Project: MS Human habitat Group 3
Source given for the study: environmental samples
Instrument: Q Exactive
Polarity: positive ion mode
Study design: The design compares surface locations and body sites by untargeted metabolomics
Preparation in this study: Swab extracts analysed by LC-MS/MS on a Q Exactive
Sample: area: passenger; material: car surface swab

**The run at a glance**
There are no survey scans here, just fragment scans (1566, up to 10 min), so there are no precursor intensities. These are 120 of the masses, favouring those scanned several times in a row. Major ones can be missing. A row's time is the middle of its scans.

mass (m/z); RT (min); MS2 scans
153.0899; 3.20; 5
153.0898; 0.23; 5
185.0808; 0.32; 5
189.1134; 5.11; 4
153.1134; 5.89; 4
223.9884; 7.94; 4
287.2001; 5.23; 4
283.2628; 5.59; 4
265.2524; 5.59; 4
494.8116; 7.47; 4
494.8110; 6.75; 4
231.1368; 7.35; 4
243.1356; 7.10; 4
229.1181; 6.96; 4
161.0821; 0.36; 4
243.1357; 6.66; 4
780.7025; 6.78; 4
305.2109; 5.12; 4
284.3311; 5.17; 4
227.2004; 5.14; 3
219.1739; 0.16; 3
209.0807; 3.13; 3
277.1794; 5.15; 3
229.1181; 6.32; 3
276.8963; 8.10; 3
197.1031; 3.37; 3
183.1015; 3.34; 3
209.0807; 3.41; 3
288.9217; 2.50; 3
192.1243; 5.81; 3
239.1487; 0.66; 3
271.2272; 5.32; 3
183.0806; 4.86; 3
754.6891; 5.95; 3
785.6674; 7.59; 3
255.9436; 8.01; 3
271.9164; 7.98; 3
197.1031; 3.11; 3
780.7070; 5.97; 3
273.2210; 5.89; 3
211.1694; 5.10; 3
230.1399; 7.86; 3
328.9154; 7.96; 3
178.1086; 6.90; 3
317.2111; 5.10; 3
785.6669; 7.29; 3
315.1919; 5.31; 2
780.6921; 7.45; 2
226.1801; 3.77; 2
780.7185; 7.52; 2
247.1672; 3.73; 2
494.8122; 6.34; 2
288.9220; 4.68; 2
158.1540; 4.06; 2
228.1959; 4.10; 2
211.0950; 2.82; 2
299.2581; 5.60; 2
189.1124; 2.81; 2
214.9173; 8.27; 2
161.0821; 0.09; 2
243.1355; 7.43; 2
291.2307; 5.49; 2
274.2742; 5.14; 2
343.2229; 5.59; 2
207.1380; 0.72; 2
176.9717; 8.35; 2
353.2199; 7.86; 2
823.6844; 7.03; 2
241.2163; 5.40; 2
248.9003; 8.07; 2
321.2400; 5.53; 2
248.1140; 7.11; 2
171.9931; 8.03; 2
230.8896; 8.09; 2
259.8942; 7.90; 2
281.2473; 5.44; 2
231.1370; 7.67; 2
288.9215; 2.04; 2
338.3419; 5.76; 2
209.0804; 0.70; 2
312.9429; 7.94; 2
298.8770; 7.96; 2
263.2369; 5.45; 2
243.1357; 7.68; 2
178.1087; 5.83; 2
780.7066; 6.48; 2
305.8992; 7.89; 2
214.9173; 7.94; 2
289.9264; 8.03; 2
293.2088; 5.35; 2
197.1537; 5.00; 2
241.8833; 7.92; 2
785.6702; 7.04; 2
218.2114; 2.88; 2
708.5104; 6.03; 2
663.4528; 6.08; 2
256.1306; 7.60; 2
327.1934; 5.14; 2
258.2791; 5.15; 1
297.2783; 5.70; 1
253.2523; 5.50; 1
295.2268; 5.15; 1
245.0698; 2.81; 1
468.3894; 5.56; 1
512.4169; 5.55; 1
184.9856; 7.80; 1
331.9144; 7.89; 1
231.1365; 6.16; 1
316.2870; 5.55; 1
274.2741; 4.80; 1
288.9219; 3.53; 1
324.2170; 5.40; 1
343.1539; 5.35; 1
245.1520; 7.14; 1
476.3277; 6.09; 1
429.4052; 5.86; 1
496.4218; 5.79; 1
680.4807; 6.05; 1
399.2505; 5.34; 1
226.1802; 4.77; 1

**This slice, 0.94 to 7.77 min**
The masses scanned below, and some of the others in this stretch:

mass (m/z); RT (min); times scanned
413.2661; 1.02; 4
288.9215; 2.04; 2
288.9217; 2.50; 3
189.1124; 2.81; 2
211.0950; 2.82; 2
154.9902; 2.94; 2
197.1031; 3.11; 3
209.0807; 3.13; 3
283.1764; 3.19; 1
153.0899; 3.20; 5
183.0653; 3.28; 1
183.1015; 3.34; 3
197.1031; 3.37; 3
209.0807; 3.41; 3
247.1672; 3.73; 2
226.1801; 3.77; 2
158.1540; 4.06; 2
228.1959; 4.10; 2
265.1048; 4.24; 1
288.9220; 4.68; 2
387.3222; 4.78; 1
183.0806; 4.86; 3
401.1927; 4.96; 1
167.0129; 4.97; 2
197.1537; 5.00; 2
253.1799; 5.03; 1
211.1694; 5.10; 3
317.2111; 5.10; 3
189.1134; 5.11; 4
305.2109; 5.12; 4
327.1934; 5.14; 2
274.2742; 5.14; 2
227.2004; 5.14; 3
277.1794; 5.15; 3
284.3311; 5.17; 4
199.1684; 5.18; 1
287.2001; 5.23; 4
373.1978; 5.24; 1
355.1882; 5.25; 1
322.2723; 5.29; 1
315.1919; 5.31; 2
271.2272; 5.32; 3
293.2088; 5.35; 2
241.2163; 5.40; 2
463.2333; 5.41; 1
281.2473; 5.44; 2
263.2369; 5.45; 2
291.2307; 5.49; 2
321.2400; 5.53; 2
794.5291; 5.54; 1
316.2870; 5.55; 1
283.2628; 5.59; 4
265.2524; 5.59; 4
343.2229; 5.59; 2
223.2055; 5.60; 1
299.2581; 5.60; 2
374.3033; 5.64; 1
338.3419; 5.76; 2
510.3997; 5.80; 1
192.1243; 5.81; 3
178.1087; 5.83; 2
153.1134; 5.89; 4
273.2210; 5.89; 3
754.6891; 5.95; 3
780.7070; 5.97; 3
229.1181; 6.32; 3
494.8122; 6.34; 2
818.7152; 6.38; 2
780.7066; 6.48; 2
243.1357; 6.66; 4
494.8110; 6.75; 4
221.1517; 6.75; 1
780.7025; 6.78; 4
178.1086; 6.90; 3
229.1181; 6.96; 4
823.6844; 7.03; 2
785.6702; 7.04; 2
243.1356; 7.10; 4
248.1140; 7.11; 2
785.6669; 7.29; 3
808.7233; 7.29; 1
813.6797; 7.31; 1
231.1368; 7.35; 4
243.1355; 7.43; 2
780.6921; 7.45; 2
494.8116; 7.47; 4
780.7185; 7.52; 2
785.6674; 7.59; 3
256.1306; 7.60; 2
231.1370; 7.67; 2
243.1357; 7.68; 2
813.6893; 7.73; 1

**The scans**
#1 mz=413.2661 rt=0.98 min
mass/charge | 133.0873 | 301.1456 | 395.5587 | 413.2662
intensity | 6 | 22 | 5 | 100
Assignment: The ion is C24H38NaO4+. This scan alone may not settle the call.

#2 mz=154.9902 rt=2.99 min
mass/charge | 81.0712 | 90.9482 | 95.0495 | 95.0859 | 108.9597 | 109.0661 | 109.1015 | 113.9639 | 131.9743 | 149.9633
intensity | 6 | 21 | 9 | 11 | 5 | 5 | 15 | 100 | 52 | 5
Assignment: Probably not a sample metabolite as such: iron adduct ion, FeC4H7N2O+. Estimated probability 0.92.

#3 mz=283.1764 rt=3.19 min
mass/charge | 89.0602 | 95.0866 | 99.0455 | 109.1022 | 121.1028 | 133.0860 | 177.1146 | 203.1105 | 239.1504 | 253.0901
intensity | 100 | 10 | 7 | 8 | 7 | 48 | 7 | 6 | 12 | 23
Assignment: Tentative composition C13H23N4O3+. Estimated probability 0.51.
Peak assignments: 95.0866: C7H11+ | 99.0455: C5H7O2+ | 109.1022: C8H13+ | 239.1504: C11H19N4O2+

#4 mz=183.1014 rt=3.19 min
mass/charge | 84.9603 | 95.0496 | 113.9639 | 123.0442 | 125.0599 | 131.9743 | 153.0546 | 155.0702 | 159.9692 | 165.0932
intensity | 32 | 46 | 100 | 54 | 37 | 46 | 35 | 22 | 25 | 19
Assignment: Ion C10H15O3+, likely [M+H]+ of C10H14O3; structure open. Estimated probability 0.79.
Peak assignments: 95.0496: C6H7O+ | 123.0442: C7H7O2+ | 125.0599: C7H9O2+ | 153.0546: C8H9O3+ | 155.0702: C8H11O3+

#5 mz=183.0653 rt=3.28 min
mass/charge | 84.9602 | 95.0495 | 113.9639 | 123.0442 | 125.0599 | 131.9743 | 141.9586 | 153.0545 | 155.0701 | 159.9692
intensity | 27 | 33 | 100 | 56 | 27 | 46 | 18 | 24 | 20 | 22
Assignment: Ion C9H11O4+, likely [M+H]+ of C9H10O4; structure open. Some main peaks are unassigned, so the spectrum may be mixed.

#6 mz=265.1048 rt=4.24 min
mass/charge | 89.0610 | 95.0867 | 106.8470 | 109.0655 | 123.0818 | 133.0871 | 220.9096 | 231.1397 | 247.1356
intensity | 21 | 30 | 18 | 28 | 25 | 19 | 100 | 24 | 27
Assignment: Low-mass fragments fit 133.0871 C6H13O3+, 109.0655 C7H9O+, 95.0867 C7H11+.

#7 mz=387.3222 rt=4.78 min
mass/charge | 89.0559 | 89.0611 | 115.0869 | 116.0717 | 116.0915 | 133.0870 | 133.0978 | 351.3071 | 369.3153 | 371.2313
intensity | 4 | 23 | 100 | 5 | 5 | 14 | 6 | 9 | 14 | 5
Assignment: Tentative composition C21H43N2O4+. This spectrum alone may not be enough to confirm it. Estimated probability 0.55.
Candidates for C21H42N2O4 [M+H]+, with the chance of each: 3-hydroxyhexadecanoyl ornithine, CCCCCCCCCCCCCC(O)CC(=O)NC(CCCN)C(=O)O, p=0.28 | something else, p=0.72
Peak assignments: 115.0869: C5H11N2O+ | 116.0717: C5H10NO2+ | 133.0978: C5H13N2O2+

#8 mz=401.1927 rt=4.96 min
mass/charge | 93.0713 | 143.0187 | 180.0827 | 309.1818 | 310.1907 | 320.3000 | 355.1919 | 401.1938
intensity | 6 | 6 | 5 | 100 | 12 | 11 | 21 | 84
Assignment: Tentative composition C21H30NaO6+. Another ion of the same compound would help confirm this.

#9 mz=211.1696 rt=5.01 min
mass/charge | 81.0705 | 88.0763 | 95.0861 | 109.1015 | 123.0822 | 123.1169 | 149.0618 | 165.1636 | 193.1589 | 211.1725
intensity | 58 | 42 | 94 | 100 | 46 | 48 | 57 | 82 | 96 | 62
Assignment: Neutral losses: H2O to 193.1589. Low-mass fragments fit 123.1169 C9H15+, 109.1015 C8H13+, 95.0861 C7H11+, 81.0705 C6H9+.

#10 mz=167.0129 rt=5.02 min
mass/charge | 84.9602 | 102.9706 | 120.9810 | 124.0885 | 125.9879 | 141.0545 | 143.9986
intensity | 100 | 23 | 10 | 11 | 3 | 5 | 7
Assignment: Probably not a sample metabolite as such: calcium adduct ion, CaC5H7N2O2+. Estimated probability 0.89.

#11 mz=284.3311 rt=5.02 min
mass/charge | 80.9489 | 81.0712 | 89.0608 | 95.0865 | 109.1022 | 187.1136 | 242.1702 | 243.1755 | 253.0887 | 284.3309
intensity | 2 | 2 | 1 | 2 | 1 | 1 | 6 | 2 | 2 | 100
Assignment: Tentative composition C19H42N+. This spectrum alone may not be enough to confirm it.

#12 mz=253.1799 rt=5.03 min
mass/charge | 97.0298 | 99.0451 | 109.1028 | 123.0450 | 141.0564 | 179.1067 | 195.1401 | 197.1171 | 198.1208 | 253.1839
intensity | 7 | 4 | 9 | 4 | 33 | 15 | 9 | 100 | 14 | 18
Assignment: Tentative composition C15H25O3+. This spectrum alone may not be enough to confirm it. Estimated probability 0.73.
Peak assignments: 97.0298: C5H5O2+ | 99.0451: C5H7O2+ | 123.0450: C7H7O2+ | 179.1067: C11H15O2+ | 197.1171: C11H17O3+ | 253.1839: C15H25O3+ precursor

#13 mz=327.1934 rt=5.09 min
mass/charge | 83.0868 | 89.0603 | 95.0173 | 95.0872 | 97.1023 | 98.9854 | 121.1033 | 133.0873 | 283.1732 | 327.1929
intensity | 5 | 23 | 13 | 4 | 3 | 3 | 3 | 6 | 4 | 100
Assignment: The ion is C19H28NaO3+. Another ion of the same compound would help confirm this. Estimated probability 0.96.
Peak assignments: 83.0868: C6H11+ | 97.1023: C7H13+ | 327.1929: C19H28NaO3+ precursor

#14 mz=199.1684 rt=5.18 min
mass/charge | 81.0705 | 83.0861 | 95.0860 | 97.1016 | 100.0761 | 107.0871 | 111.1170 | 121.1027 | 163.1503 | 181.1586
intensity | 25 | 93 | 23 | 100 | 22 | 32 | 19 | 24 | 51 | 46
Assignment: Tentatively 5-Dodecanolide, CCCCCCCC1CCCC(=O)O1 (C12H22O2, [M+H]+). This scan alone may not settle the call. Estimated probability 0.66.
Candidates for C12H22O2 [M+H]+, with the chance of each: 5-Dodecanolide, CCCCCCCC1CCCC(=O)O1, p=0.66 | gamma-Dodecalactone, CCCCCCCCC1CCC(=O)O1, p=0.04 | 7-Hexyloxepan-2-one, CCCCCCC1CCCCC(=O)O1, p=0.04 | something else, p=0.26
Peak assignments: 81.0705: C6H9+ | 83.0861: C6H11+ | 95.0860: C7H11+ | 97.1016: C7H13+ | 111.1170: C8H15+ | 181.1586: C12H21O+

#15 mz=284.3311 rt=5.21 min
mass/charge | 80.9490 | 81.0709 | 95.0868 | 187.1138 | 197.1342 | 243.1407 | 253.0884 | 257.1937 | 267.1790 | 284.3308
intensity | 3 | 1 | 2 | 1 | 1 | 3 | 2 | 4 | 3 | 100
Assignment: Tentative composition C19H42N+.

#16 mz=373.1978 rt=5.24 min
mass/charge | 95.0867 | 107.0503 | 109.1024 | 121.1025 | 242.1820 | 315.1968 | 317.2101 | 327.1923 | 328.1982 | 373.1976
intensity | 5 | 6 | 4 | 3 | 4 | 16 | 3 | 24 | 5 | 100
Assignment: Low-mass fragments fit 121.1025 C9H13+, 109.1024 C8H13+, 107.0503 C7H7O+, 95.0867 C7H11+.

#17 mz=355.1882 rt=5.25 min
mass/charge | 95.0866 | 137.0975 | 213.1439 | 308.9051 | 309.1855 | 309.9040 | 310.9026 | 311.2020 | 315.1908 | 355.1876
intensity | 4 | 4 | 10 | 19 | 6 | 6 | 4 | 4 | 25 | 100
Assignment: Tentative composition C20H28NaO4+.

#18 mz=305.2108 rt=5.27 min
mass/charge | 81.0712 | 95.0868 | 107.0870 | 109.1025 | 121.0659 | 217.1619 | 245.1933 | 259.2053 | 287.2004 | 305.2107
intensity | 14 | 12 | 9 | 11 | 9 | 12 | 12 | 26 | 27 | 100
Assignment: Low-mass fragments fit 121.0659 C8H9O+.

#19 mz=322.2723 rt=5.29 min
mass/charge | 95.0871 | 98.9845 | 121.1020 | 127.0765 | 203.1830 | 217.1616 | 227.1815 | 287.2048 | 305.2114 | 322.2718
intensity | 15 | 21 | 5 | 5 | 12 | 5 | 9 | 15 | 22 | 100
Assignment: Low-mass fragments fit 121.1020 C9H13+.

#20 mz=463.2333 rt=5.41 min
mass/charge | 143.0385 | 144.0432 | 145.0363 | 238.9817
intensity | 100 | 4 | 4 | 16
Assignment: Tentative composition C20H40NaO8S+. Another ion of the same compound would help confirm this.

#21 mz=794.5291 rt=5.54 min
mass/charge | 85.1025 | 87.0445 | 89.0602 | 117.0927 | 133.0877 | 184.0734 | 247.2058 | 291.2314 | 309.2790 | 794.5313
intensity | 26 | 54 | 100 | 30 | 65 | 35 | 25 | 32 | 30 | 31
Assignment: Low-mass fragments fit 89.0602 C4H9O2+, 87.0445 C4H7O2+.

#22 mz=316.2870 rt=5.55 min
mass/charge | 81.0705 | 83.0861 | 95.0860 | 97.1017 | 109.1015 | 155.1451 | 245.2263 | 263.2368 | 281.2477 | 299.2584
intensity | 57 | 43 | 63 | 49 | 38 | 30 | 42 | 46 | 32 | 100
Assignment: Low-mass fragments fit 109.1015 C8H13+, 97.1017 C7H13+, 95.0860 C7H11+, 83.0861 C6H11+, 81.0705 C6H9+.

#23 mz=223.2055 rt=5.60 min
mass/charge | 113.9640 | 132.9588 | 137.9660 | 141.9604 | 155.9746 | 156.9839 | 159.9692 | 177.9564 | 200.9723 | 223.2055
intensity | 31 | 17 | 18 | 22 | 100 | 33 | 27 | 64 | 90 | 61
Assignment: Ion C15H27O+, likely [M+H]+ of C15H26O; structure open. Some main peaks are unassigned, so the spectrum may be mixed.

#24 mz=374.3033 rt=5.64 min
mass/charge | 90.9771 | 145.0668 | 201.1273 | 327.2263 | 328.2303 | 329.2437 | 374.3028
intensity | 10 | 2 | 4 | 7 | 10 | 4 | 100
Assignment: The ion is C22H41NNaO2+. Another ion of the same compound would help confirm this.

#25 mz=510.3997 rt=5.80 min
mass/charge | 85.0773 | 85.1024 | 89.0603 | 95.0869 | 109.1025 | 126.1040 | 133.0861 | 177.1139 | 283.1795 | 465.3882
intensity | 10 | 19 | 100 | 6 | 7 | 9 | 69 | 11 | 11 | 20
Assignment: Ion C26H56NO8+, likely [M+NH4]+ of C26H52O8; structure open. This scan alone may not settle the call. Estimated probability 0.89.
Candidates for C26H52O8 [M+NH4]+, with the chance of each: CCCCCCCCCCCCCCOCCOCCOCCOCCOCCOCC(=O)O, p=0.10 | something else, p=0.90
Peak assignments: 85.1024: C6H13+ | 89.0603: C4H9O2+ | 95.0869: C7H11+ | 109.1025: C8H13+ | 133.0861: C6H13O3+ | 177.1139: C8H17O4+

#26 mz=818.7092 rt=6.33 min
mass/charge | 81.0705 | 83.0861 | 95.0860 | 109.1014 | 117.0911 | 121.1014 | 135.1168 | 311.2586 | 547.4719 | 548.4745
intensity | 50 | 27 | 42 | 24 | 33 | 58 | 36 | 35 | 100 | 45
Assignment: Low-mass fragments fit 135.1168 C10H15+, 121.1014 C9H13+, 109.1014 C8H13+, 95.0860 C7H11+, 83.0861 C6H11+, 81.0705 C6H9+.

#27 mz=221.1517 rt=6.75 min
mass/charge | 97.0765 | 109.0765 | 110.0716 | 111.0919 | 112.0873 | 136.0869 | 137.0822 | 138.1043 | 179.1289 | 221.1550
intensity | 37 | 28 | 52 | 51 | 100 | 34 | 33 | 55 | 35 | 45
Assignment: Ion C10H17N6+, likely [M+H]+ of C10H16N6; structure open. This scan alone may not settle the call. Estimated probability 0.77.
Peak assignments: 97.0765: C5H9N2+ | 109.0765: C6H9N2+ | 110.0716: C5H8N3+ | 111.0919: C6H11N2+ | 112.0873: C5H10N3+ | 136.0869: C7H10N3+ | 137.0822: C6H9N4+

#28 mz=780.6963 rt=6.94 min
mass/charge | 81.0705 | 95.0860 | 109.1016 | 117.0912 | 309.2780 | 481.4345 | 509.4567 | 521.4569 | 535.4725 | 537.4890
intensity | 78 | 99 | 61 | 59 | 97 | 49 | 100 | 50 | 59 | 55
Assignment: Low-mass fragments fit 109.1016 C8H13+, 95.0860 C7H11+, 81.0705 C6H9+.

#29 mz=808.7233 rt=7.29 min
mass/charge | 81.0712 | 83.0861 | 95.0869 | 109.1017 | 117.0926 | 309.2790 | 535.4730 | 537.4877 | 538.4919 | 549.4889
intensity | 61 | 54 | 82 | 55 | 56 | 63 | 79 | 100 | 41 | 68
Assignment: Low-mass fragments fit 109.1017 C8H13+, 83.0861 C6H11+.

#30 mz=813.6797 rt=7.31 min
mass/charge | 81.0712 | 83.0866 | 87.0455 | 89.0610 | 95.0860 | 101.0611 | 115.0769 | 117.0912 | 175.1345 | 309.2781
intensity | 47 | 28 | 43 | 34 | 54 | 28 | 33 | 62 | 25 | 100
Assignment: Low-mass fragments fit 95.0860 C7H11+, 83.0866 C6H11+.

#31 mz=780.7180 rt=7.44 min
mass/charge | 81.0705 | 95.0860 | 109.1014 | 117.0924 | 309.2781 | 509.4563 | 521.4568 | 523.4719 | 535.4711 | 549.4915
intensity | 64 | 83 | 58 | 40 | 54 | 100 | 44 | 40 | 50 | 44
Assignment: Low-mass fragments fit 109.1014 C8H13+, 95.0860 C7H11+, 81.0705 C6H9+.

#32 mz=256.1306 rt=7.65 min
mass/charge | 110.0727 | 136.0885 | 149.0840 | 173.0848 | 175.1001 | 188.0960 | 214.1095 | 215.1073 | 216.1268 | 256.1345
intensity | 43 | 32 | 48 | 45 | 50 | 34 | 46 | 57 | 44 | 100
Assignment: Neutral losses: C6H10O4 to 110.0727.

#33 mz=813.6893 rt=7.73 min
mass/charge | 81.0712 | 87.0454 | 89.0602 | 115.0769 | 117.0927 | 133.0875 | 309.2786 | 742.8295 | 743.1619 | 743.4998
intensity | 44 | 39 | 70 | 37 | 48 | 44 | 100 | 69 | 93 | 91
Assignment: Low-mass fragments fit 89.0602 C4H9O2+.

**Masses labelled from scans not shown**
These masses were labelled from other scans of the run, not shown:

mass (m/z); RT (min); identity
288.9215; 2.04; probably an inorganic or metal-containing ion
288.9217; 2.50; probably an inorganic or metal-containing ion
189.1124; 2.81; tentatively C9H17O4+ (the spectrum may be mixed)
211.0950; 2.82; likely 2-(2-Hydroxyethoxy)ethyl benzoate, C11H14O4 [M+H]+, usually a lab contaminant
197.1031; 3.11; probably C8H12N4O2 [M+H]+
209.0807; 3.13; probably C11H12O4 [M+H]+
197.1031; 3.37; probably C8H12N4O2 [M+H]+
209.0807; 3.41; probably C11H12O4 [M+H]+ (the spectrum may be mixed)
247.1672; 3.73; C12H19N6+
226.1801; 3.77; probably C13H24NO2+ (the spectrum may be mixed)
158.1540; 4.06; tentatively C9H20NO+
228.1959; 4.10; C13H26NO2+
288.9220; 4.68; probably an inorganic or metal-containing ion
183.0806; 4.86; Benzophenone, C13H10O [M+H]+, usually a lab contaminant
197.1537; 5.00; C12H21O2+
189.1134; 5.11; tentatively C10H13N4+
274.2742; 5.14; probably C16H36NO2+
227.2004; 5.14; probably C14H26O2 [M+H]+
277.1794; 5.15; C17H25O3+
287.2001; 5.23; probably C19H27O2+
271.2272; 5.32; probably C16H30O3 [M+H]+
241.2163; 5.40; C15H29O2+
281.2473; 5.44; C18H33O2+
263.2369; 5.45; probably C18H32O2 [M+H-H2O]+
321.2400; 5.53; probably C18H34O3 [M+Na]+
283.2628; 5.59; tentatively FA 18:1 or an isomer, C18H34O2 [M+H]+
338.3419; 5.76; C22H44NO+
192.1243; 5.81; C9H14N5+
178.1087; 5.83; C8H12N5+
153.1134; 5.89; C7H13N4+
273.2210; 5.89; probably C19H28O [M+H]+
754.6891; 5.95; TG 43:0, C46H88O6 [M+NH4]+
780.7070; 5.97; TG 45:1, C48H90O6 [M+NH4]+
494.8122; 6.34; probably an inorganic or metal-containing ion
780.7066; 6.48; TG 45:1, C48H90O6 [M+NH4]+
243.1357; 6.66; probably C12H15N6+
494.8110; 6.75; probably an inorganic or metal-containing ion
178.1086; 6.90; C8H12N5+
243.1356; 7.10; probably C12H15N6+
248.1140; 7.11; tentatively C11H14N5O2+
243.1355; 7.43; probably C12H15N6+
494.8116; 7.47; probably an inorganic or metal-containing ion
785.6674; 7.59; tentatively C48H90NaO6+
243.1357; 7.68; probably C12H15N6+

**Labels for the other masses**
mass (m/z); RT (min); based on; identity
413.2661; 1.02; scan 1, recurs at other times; probably C24H38NaO4+ (perhaps background, or a peak's tail)
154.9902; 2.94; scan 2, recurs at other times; probably an iron adduct ion (perhaps background, or a peak's tail)
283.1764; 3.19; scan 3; tentatively C13H23N4O3+
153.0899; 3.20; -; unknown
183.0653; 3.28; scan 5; probably C9H10O4 [M+H]+ (the spectrum may be mixed)
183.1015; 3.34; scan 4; probably C10H14O3 [M+H]+
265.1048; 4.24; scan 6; unknown
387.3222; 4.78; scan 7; tentatively C21H43N2O4+
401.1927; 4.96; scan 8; tentatively C21H30NaO6+
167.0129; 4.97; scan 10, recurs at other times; probably a calcium adduct ion (perhaps background, or a peak's tail)
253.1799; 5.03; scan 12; tentatively C15H25O3+
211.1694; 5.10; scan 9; unknown
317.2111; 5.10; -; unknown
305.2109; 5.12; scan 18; unknown
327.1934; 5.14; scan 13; probably C19H28NaO3+
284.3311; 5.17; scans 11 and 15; tentatively C19H42N+
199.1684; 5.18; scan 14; tentatively 5-Dodecanolide, C12H22O2 [M+H]+
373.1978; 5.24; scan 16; unknown
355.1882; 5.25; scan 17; tentatively C20H28NaO4+
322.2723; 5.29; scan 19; unknown
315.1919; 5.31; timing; probably [M+2Na-H]+ of the molecule that gives 271.2272 (C16H30O3)
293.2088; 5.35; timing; probably [M+Na]+ of the molecule that gives 271.2272 (C16H30O3)
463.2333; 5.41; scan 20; tentatively C20H40NaO8S+
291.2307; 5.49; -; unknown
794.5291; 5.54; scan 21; unknown
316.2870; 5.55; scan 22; unknown
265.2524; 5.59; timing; probably [M+H-H2O]+ of the molecule that gives 283.2628 (tentatively FA 18:1 or an isomer)
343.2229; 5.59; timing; probably [M+2Na-H]+ of the molecule that gives 321.2400 (C18H34O3)
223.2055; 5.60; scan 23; probably C15H26O [M+H]+ (the spectrum may be mixed)
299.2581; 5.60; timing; probably [M+H]+ of the molecule that gives 321.2400 (C18H34O3)
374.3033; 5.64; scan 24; probably C22H41NNaO2+
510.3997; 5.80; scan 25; probably C26H52O8 [M+NH4]+
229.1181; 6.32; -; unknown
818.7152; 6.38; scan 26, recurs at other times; unknown (perhaps background, or a peak's tail)
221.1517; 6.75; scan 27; probably C10H16N6 [M+H]+
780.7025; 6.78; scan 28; unknown
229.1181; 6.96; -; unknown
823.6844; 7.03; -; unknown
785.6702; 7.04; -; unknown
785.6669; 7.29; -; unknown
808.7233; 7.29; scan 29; unknown
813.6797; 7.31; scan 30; unknown
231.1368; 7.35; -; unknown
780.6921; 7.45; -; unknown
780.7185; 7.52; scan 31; unknown
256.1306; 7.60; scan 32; unknown
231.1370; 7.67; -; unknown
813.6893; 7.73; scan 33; unknown

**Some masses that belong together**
- At 5.32 min, 3 masses probably come from one molecule, C16H30O3: 271.2272 [M+H]+, 293.2088 [M+Na]+ and 315.1919 [M+2Na-H]+.
- At 5.53 min, 3 masses probably come from one molecule, C18H34O3: 321.2400 [M+Na]+, 299.2581 [M+H]+ and 343.2229 [M+2Na-H]+.
- At 5.59 min, 2 masses probably come from one molecule, tentatively FA 18:1 or an isomer (C18H34O2): 283.2628 [M+H]+ and 265.2524 [M+H-H2O]+.